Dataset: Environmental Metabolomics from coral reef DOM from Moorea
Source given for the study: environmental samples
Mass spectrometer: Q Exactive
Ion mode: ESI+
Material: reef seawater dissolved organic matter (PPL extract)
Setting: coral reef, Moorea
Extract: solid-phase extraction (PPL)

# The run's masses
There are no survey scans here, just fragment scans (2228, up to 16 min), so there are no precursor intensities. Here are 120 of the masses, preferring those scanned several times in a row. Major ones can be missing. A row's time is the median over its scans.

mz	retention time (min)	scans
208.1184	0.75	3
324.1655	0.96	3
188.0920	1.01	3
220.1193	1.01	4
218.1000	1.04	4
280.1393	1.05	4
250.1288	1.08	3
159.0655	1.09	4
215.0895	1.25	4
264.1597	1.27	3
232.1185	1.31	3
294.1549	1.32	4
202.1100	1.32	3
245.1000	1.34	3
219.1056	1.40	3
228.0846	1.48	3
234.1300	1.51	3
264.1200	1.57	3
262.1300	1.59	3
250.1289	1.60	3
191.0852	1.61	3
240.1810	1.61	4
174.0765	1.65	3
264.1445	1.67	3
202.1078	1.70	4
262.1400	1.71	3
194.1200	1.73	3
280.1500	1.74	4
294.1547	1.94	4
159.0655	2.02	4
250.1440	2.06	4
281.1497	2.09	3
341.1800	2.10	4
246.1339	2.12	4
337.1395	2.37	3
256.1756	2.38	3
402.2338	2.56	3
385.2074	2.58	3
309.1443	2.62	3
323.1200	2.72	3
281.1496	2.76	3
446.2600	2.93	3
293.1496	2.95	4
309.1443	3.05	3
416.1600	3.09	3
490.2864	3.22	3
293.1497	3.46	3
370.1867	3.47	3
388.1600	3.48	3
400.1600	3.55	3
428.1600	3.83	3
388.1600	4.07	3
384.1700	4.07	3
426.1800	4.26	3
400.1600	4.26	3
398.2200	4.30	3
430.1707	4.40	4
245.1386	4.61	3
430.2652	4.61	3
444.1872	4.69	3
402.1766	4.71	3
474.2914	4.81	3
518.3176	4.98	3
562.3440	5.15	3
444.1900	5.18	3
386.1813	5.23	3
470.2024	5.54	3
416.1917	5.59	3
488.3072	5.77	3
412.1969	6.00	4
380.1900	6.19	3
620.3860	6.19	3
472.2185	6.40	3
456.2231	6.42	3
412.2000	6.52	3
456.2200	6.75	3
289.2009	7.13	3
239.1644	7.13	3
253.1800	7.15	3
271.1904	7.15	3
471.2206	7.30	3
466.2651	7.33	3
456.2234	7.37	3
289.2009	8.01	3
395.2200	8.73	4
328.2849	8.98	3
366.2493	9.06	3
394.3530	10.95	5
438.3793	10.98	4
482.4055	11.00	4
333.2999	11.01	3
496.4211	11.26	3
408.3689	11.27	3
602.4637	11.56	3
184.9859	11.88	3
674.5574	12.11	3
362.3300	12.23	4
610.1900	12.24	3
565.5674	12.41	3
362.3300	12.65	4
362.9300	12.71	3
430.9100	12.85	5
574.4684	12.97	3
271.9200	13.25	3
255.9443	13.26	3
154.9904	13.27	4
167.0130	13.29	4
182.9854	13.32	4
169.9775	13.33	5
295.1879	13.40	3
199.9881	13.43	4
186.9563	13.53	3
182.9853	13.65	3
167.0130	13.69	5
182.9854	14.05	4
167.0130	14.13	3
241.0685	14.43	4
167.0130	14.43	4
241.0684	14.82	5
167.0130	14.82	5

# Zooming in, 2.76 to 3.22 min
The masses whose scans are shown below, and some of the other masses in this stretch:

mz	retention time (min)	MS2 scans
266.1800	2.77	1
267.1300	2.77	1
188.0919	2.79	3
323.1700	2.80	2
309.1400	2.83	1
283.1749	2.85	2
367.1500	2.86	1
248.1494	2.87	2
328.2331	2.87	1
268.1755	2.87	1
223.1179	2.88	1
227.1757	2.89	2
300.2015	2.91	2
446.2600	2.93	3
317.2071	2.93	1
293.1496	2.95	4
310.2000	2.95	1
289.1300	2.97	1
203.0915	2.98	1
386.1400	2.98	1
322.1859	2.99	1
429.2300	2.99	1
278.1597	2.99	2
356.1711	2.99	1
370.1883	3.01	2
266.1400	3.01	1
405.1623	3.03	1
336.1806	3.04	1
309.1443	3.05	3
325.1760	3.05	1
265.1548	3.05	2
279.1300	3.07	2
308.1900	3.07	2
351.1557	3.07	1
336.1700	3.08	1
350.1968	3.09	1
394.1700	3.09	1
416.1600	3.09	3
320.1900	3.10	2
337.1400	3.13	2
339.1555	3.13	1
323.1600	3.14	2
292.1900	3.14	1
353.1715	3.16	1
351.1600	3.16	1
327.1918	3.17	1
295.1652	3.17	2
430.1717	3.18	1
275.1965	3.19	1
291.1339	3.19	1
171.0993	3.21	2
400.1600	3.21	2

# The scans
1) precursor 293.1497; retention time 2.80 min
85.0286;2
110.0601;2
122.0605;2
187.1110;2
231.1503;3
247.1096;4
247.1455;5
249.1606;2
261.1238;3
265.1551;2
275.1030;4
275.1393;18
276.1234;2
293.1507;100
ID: Composition C15H21N2O4+; not identified further.
Peaks: 85.0286 = C4H5O2+; 110.0601 = C6H8NO+; 122.0605 = C7H8NO+; 187.1110 = C13H15O+; 231.1503 = C14H19N2O+; 249.1606 = C14H21N2O2+; 261.1238 = C14H17N2O3+; 265.1551 = C14H21N2O3+; 275.1393 = C15H19N2O3+; 276.1234 = C15H18NO4+; 293.1507 = C15H21N2O4+ (precursor)

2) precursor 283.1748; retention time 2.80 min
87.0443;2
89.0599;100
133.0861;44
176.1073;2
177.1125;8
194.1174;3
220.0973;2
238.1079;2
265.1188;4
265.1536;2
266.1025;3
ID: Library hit: Hexaethylene glycol; C12H26O7; [M+H]+; OCCOCCOCCOCCOCCOCCO.
Peaks: 87.0443 = C4H7O2+; 89.0599 = C4H9O2+ (*CCOCCO); 133.0861 = C6H13O3+ (*CCOCCOCCO); 177.1125 = C8H17O4+ (*CCOCCOCCOCCO)

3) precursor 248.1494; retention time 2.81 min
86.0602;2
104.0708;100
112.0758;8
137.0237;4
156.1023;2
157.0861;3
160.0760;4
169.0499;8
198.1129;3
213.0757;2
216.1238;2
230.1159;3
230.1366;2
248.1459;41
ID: Tentative composition C11H22NO5+.
Peaks: 104.0708 = C4H10NO2+; 112.0758 = C6H10NO+

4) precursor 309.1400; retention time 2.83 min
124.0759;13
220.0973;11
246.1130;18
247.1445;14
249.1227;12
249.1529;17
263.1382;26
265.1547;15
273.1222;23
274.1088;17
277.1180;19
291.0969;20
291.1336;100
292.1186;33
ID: Likely metal adduct ion.

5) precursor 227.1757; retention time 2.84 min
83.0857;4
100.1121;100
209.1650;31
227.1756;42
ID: Composition C12H23N2O2+; not identified further.
Peaks: 83.0857 = C6H11+; 100.1121 = C6H14N+; 209.1650 = C12H21N2O+; 227.1756 = C12H23N2O2+ (precursor)

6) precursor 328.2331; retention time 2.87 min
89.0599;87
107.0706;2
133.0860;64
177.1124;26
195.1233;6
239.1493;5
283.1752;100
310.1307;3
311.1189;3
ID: [M+NH4]+ of C14H30O7; best candidate, uncertain: CCOCCOCCOCCOCCOCCOCCO. Class: Organooxygen compounds.
Chance of each structure for C14H30O7 [M+NH4]+: CCOCCOCCOCCOCCOCCOCCO (63%); other (37%)
Peaks: 89.0599 = C4H9O2+; 133.0860 = C6H13O3+; 177.1124 = C8H17O4+; 195.1233 = C8H19O5+; 239.1493 = C10H23O6+; 283.1752 = C12H27O7+

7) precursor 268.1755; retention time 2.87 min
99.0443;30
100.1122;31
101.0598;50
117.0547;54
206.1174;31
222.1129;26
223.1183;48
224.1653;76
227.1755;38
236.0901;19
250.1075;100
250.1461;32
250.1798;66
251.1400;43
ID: Tentative composition C11H26NO6+. A better scan would help confirm this.

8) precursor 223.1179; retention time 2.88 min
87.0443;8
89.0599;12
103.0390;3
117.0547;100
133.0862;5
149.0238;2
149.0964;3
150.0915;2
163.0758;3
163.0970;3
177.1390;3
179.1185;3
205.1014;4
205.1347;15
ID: Ion C9H19O6+, likely [M+H]+ of C9H18O6; structure open.
Peaks: 87.0443 = C4H7O2+; 89.0599 = C4H9O2+; 117.0547 = C5H9O3+; 133.0862 = C6H13O3+

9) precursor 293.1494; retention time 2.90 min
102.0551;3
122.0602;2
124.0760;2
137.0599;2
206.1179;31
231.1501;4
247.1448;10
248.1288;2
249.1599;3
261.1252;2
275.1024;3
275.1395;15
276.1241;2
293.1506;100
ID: Composition C15H21N2O4+; not identified further.
Peaks: 102.0551 = C4H8NO2+; 122.0602 = C7H8NO+; 124.0760 = C7H10NO+; 137.0599 = C8H9O2+; 206.1179 = C12H16NO2+; 231.1501 = C14H19N2O+; 247.1448 = C14H19N2O2+; 248.1288 = C14H18NO3+; 249.1599 = C14H21N2O2+; 275.1395 = C15H19N2O3+; 276.1241 = C15H18NO4+; 293.1506 = C15H21N2O4+ (precursor)

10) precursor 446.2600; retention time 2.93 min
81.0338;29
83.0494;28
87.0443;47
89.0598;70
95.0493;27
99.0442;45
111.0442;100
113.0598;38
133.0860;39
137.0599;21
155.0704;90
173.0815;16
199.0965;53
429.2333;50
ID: Ion C18H40NO11+, likely [M+NH4]+ of C18H36O11; structure open. Class: Organooxygen compounds.
Peaks: 81.0338 = C5H5O+; 83.0494 = C5H7O+; 87.0443 = C4H7O2+; 89.0598 = C4H9O2+; 95.0493 = C6H7O+; 99.0442 = C5H7O2+; 111.0442 = C6H7O2+; 113.0598 = C6H9O2+; 133.0860 = C6H13O3+; 137.0599 = C8H9O2+; 155.0704 = C8H11O3+; 173.0815 = C8H13O4+; 199.0965 = C10H15O4+; 429.2333 = C18H37O11+

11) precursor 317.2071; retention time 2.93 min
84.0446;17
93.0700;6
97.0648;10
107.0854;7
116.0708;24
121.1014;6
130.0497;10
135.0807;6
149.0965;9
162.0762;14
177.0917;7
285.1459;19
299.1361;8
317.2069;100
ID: Tentative composition C15H29N2O5+. A better scan would help confirm this.
Peaks: 84.0446 = C4H6NO+; 93.0700 = C7H9+; 97.0648 = C6H9O+; 107.0854 = C8H11+; 116.0708 = C5H10NO2+; 121.1014 = C9H13+; 130.0497 = C5H8NO3+; 135.0807 = C9H11O+; 149.0965 = C10H13O+; 162.0762 = C6H12NO4+; 317.2069 = C15H29N2O5+ (precursor)

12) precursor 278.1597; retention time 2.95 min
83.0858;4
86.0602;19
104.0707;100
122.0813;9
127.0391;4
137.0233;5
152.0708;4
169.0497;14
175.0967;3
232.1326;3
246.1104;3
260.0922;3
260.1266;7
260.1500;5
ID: Ion C12H24NO6+, likely [M+H]+ of C12H23NO6; structure open.
Peaks: 83.0858 = C6H11+; 86.0602 = C4H8NO+; 104.0707 = C4H10NO2+; 122.0813 = C4H12NO3+; 127.0391 = C6H7O3+; 137.0233 = C7H5O3+; 152.0708 = C8H10NO2+; 260.1500 = C12H22NO5+

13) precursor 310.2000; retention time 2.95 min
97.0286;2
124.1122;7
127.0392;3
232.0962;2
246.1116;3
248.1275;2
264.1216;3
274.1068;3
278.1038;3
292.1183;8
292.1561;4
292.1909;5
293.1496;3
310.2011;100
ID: Tentative composition C17H28NO4+.

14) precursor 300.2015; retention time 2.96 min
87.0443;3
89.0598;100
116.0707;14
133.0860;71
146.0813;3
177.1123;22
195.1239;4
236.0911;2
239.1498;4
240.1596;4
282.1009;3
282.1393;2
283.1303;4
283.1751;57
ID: Elutes with scan 2, and the two masses fit one molecule, C12H26O7, as [M+H]+ there and [M+NH4]+ here. Best structure, with high confidence: Hexaethylene glycol, OCCOCCOCCOCCOCCOCCO (C12H26O7, [M+NH4]+). Class: Organooxygen compounds.
Chance of each structure for C12H26O7 [M+NH4]+: Hexaethylene glycol, OCCOCCOCCOCCOCCOCCO (94%); other (6%)
Peaks: 89.0598 = C4H9O2+ (*CCOCCO); 133.0860 = C6H13O3+ (*CCOCCOCCO); 283.1751 = C12H27O7+

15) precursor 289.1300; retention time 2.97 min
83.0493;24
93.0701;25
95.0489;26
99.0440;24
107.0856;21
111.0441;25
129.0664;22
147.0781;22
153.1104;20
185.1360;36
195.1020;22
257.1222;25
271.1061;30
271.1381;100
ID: Small ions: 129.0664 C5H9N2O2+, 111.0441 C6H7O2+, 107.0856 C8H11+, 99.0440 C5H7O2+, 95.0489 C6H7O+, 93.0701 C7H9+, 83.0493 C5H7O+.

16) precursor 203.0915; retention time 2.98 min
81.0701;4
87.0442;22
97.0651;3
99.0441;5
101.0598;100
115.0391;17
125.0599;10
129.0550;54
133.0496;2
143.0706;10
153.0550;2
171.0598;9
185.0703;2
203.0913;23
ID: Composition C9H15O5+; not identified further.
Peaks: 87.0442 = C4H7O2+; 99.0441 = C5H7O2+; 101.0598 = C5H9O2+; 115.0391 = C5H7O3+; 125.0599 = C7H9O2+; 129.0550 = C6H9O3+; 143.0706 = C7H11O3+; 203.0913 = C9H15O5+ (precursor)

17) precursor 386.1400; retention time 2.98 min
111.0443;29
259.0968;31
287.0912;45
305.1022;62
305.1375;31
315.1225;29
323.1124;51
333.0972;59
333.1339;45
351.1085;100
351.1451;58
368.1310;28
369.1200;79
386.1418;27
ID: Small ions: 111.0443 C6H7O2+.

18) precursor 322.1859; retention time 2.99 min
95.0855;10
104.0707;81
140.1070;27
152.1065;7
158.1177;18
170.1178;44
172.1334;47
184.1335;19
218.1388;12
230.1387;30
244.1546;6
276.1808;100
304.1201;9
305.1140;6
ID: Ion C14H28NO7+, likely [M+H]+ of C14H27NO7; structure open. Class: Carboxylic acids and derivatives.
Peaks: 95.0855 = C7H11+; 104.0707 = C4H10NO2+; 140.1070 = C8H14NO+; 152.1065 = C9H14NO+; 158.1177 = C8H16NO2+; 170.1178 = C9H16NO2+; 172.1334 = C9H18NO2+; 184.1335 = C10H18NO2+; 218.1388 = C10H20NO4+; 230.1387 = C11H20NO4+; 244.1546 = C12H22NO4+; 276.1808 = C13H26NO5+

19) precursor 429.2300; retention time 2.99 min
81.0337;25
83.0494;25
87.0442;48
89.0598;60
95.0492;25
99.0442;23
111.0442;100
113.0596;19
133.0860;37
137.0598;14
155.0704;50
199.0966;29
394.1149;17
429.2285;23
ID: Ranked ion formulas (unconfirmed): C22H37O6S+, score 0.21. Small ions: 155.0704 C8H11O3+, 133.0860 C6H13O3+, 113.0596 C6H9O2+, 111.0442 C6H7O2+, 99.0442 C5H7O2+, 95.0492 C6H7O+, 89.0598 C4H9O2+, 87.0442 C4H7O2+, 83.0494 C5H7O+, 81.0337 C5H5O+.

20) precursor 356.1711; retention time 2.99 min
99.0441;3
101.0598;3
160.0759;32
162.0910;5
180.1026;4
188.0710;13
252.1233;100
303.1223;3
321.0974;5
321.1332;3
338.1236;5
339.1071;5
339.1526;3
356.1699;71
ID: Ion C17H26NO7+, likely [M+H]+ of C17H25NO7; structure open.
Peaks: 160.0759 = C10H10NO+; 162.0910 = C10H12NO+; 180.1026 = C10H14NO2+; 188.0710 = C11H10NO2+; 252.1233 = C13H18NO4+; 356.1699 = C17H26NO7+ (precursor)

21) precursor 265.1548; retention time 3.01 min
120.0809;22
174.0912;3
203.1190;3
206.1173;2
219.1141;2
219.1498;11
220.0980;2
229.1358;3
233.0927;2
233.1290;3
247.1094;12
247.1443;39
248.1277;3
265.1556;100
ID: Ion C14H21N2O3+, likely [M+H]+ of C14H20N2O3; structure open. Class: Carboxylic acids and derivatives.
Peaks: 120.0809 = C8H10N+; 174.0912 = C11H12NO+; 203.1190 = C12H15N2O+; 206.1173 = C12H16NO2+; 219.1498 = C13H19N2O+; 220.0980 = C12H14NO3+; 233.1290 = C13H17N2O2+; 247.1443 = C14H19N2O2+; 248.1277 = C14H18NO3+; 265.1556 = C14H21N2O3+ (precursor)

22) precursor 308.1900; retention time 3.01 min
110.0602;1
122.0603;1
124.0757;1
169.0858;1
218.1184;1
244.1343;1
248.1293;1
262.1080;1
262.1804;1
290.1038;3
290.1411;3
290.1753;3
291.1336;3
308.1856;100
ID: Probably not a sample metabolite as such: calcium adduct ion, CaC16H30NO2+.

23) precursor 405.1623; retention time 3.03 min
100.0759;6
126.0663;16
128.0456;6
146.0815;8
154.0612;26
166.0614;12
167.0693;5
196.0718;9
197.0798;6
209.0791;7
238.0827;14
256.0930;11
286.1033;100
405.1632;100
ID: Ranked ion formulas (unconfirmed): C15H25N4O9+, score 0.73. The first would be C15H24N4O9 as [M+H]+. Under C15H25N4O9+: assigned ions: 286.1033 C11H16N3O6+, 256.0930 C10H14N3O5+, 238.0827 C10H12N3O4+, 196.0718 C8H10N3O3+, 166.0614 C7H8N3O2+, 154.0612 C6H8N3O2+, 146.0815 C6H12NO3+, 128.0456 C4H6N3O2+, 126.0663 C5H8N3O+, 100.0759 C5H10NO+.

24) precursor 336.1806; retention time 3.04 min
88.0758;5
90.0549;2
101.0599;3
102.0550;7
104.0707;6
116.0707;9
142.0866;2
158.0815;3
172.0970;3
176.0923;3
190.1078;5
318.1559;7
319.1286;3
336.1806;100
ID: Tentative composition C18H26NO5+.
Chance of each structure for C18H25NO5 [M+H]+: Senecionine, CC=C1CC(C)C(C)(O)C(=O)OCC2=CCN3CCC(OC1=O)C23 (9%); Neotriangularine, CC=C(C)C(=O)OC1CCN2CC=C(COC(=O)C(=CC)CO)C12 (4%); other (87%)
Peaks: 88.0758 = C4H10NO+; 90.0549 = C3H8NO2+; 101.0599 = C5H9O2+; 102.0550 = C4H8NO2+; 104.0707 = C4H10NO2+; 116.0707 = C5H10NO2+; 142.0866 = C7H12NO2+; 158.0815 = C7H12NO3+; 172.0970 = C8H14NO3+; 176.0923 = C7H14NO4+; 190.1078 = C8H16NO4+; 336.1806 = C18H26NO5+ (precursor)

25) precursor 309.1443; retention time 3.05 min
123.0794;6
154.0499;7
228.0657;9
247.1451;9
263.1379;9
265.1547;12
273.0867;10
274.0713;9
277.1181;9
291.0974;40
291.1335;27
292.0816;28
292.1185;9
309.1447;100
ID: Composition C15H21N2O5+; not identified further. A better scan would help confirm this.
Peaks: 154.0499 = C7H8NO3+; 228.0657 = C13H10NO3+; 247.1451 = C14H19N2O2+; 265.1547 = C14H21N2O3+; 277.1181 = C14H17N2O4+; 291.1335 = C15H19N2O4+; 292.1185 = C15H18NO5+; 309.1447 = C15H21N2O5+ (precursor)

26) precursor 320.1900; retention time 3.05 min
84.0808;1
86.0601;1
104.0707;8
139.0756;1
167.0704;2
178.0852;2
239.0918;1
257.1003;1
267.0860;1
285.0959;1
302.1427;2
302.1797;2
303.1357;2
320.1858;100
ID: Ranked ion formulas (unconfirmed): C15H30NO4S+, score 0.55. The first would be C15H29NO4S as [M+H]+. Under C15H30NO4S+: assigned product ions: 302.1797 C15H28NO3S+, 167.0704 C9H11O3+, 139.0756 C8H11O2+, 104.0707 C4H10NO2+, 86.0601 C4H8NO+, 84.0808 C5H10N+. Mass differences fit H2O to 302.1797.

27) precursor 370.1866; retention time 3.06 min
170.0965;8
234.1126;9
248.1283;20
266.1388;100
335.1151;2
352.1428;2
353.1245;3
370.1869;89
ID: Tentative composition C18H28NO7+. This spectrum alone may not be enough to confirm it.
Peaks: 170.0965 = C12H12N+; 234.1126 = C13H16NO3+; 248.1283 = C14H18NO3+; 266.1388 = C14H20NO4+; 370.1869 = C18H28NO7+ (precursor)

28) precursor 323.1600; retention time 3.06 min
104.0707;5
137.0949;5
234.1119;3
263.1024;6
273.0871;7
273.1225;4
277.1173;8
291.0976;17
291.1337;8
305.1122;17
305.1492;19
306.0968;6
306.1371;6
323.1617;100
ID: Tentative composition C16H23N2O5+. A better scan would help confirm this.
Peaks: 104.0707 = C4H10NO2+; 234.1119 = C13H16NO3+; 263.1024 = C13H15N2O4+; 291.1337 = C15H19N2O4+; 305.1492 = C16H21N2O4+; 323.1617 = C16H23N2O5+ (precursor)

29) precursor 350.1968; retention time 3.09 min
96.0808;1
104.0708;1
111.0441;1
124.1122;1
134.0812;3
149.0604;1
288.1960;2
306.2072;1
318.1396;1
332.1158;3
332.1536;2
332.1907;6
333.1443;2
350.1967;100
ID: Tentative composition C19H28NO5+. A better scan would help confirm this.

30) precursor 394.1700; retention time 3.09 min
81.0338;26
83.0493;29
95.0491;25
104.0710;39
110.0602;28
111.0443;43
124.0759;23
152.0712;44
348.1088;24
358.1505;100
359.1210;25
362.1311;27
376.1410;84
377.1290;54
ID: Small ions: 152.0712 C8H10NO2+, 124.0759 C7H10NO+, 111.0443 C6H7O2+, 110.0602 C6H8NO+, 104.0710 C4H10NO2+, 95.0491 C6H7O+, 83.0493 C5H7O+, 81.0338 C5H5O+.

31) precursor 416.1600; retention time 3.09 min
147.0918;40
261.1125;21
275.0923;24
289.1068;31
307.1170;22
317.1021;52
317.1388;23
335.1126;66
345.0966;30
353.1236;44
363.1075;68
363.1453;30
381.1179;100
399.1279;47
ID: Small ions: 147.0918 C9H11N2+.

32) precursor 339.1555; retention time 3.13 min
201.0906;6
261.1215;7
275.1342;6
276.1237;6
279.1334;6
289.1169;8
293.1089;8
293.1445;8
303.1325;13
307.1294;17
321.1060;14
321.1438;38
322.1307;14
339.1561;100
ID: Composition C16H23N2O6+; not identified further.
Chance of each structure for C16H22N2O6 [M+H]+: Pyriferine b, C=C1CCC(OC)C(=O)C1=C(O)C1(C)NC(=O)CCC(N)C(=O)O1 (13%); other (87%)
Peaks: 201.0906 = C13H13O2+; 276.1237 = C15H18NO4+; 279.1334 = C14H19N2O4+; 307.1294 = C15H19N2O5+; 321.1438 = C16H21N2O5+; 339.1561 = C16H23N2O6+ (precursor)

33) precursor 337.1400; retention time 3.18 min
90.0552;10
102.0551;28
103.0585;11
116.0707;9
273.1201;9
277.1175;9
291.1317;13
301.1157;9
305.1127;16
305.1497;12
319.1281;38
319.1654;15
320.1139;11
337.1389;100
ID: Ion C16H21N2O6+, likely [M+H]+ of C16H20N2O6; structure open.
Peaks: 90.0552 = C3H8NO2+; 102.0551 = C4H8NO2+; 116.0707 = C5H10NO2+; 273.1201 = C12H19NO6+•; 277.1175 = C14H17N2O4+; 305.1127 = C15H17N2O5+; 319.1281 = C16H19N2O5+; 320.1139 = C16H18NO6+; 337.1389 = C16H21N2O6+ (precursor)

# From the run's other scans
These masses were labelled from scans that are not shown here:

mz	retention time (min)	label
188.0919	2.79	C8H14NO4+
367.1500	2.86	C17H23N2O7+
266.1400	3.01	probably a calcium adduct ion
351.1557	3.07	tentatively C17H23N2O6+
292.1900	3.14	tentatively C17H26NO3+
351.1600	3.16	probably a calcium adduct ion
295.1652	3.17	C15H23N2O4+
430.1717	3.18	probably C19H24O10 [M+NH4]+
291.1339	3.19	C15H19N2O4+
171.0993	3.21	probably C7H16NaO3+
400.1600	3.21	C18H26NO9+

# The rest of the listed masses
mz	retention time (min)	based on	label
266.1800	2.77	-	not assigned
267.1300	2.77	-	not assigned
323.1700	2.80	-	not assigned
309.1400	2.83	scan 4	probably a metal adduct ion
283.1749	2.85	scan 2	putatively Hexaethylene glycol, C12H26O7 [M+H]+, usually a lab contaminant
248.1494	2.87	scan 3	tentatively C11H22NO5+
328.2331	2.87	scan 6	tentatively CCOCCOCCOCCOCCOCCOCCO, C14H30O7 [M+NH4]+, usually a lab contaminant
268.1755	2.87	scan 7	tentatively C11H26NO6+
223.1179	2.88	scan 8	probably C9H18O6 [M+H]+
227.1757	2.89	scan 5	C12H23N2O2+
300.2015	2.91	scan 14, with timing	probably [M+NH4]+ of the molecule that gives 283.1749 (putatively Hexaethylene glycol), usually a lab contaminant
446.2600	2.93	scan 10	probably C18H36O11 [M+NH4]+
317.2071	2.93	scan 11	tentatively C15H29N2O5+
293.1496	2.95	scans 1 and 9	C15H21N2O4+
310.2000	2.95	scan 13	tentatively C17H28NO4+
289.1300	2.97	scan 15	not assigned
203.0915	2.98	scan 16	C9H15O5+
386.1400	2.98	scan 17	not assigned
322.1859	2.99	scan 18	probably C14H27NO7 [M+H]+
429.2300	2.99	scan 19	not assigned
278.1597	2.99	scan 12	probably C12H23NO6 [M+H]+
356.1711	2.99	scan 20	probably C17H25NO7 [M+H]+
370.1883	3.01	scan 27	tentatively C18H28NO7+
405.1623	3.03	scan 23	not assigned
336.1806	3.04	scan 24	tentatively C18H26NO5+
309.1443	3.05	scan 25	probably C15H21N2O5+
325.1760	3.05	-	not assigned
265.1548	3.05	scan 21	probably C14H20N2O3 [M+H]+
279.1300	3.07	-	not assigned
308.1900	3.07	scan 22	probably a calcium adduct ion
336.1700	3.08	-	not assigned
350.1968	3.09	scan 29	tentatively C19H28NO5+
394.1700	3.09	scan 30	not assigned
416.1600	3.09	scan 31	not assigned
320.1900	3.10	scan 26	not assigned
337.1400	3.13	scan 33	probably C16H20N2O6 [M+H]+
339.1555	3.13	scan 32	C16H23N2O6+
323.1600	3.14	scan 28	tentatively C16H23N2O5+
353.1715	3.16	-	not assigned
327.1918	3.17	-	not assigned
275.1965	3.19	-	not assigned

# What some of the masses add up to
- At 2.85 min, 2 masses probably come from one molecule, putatively Hexaethylene glycol (C12H26O7), usually a lab contaminant: 283.1749 [M+H]+ and 300.2015 [M+NH4]+.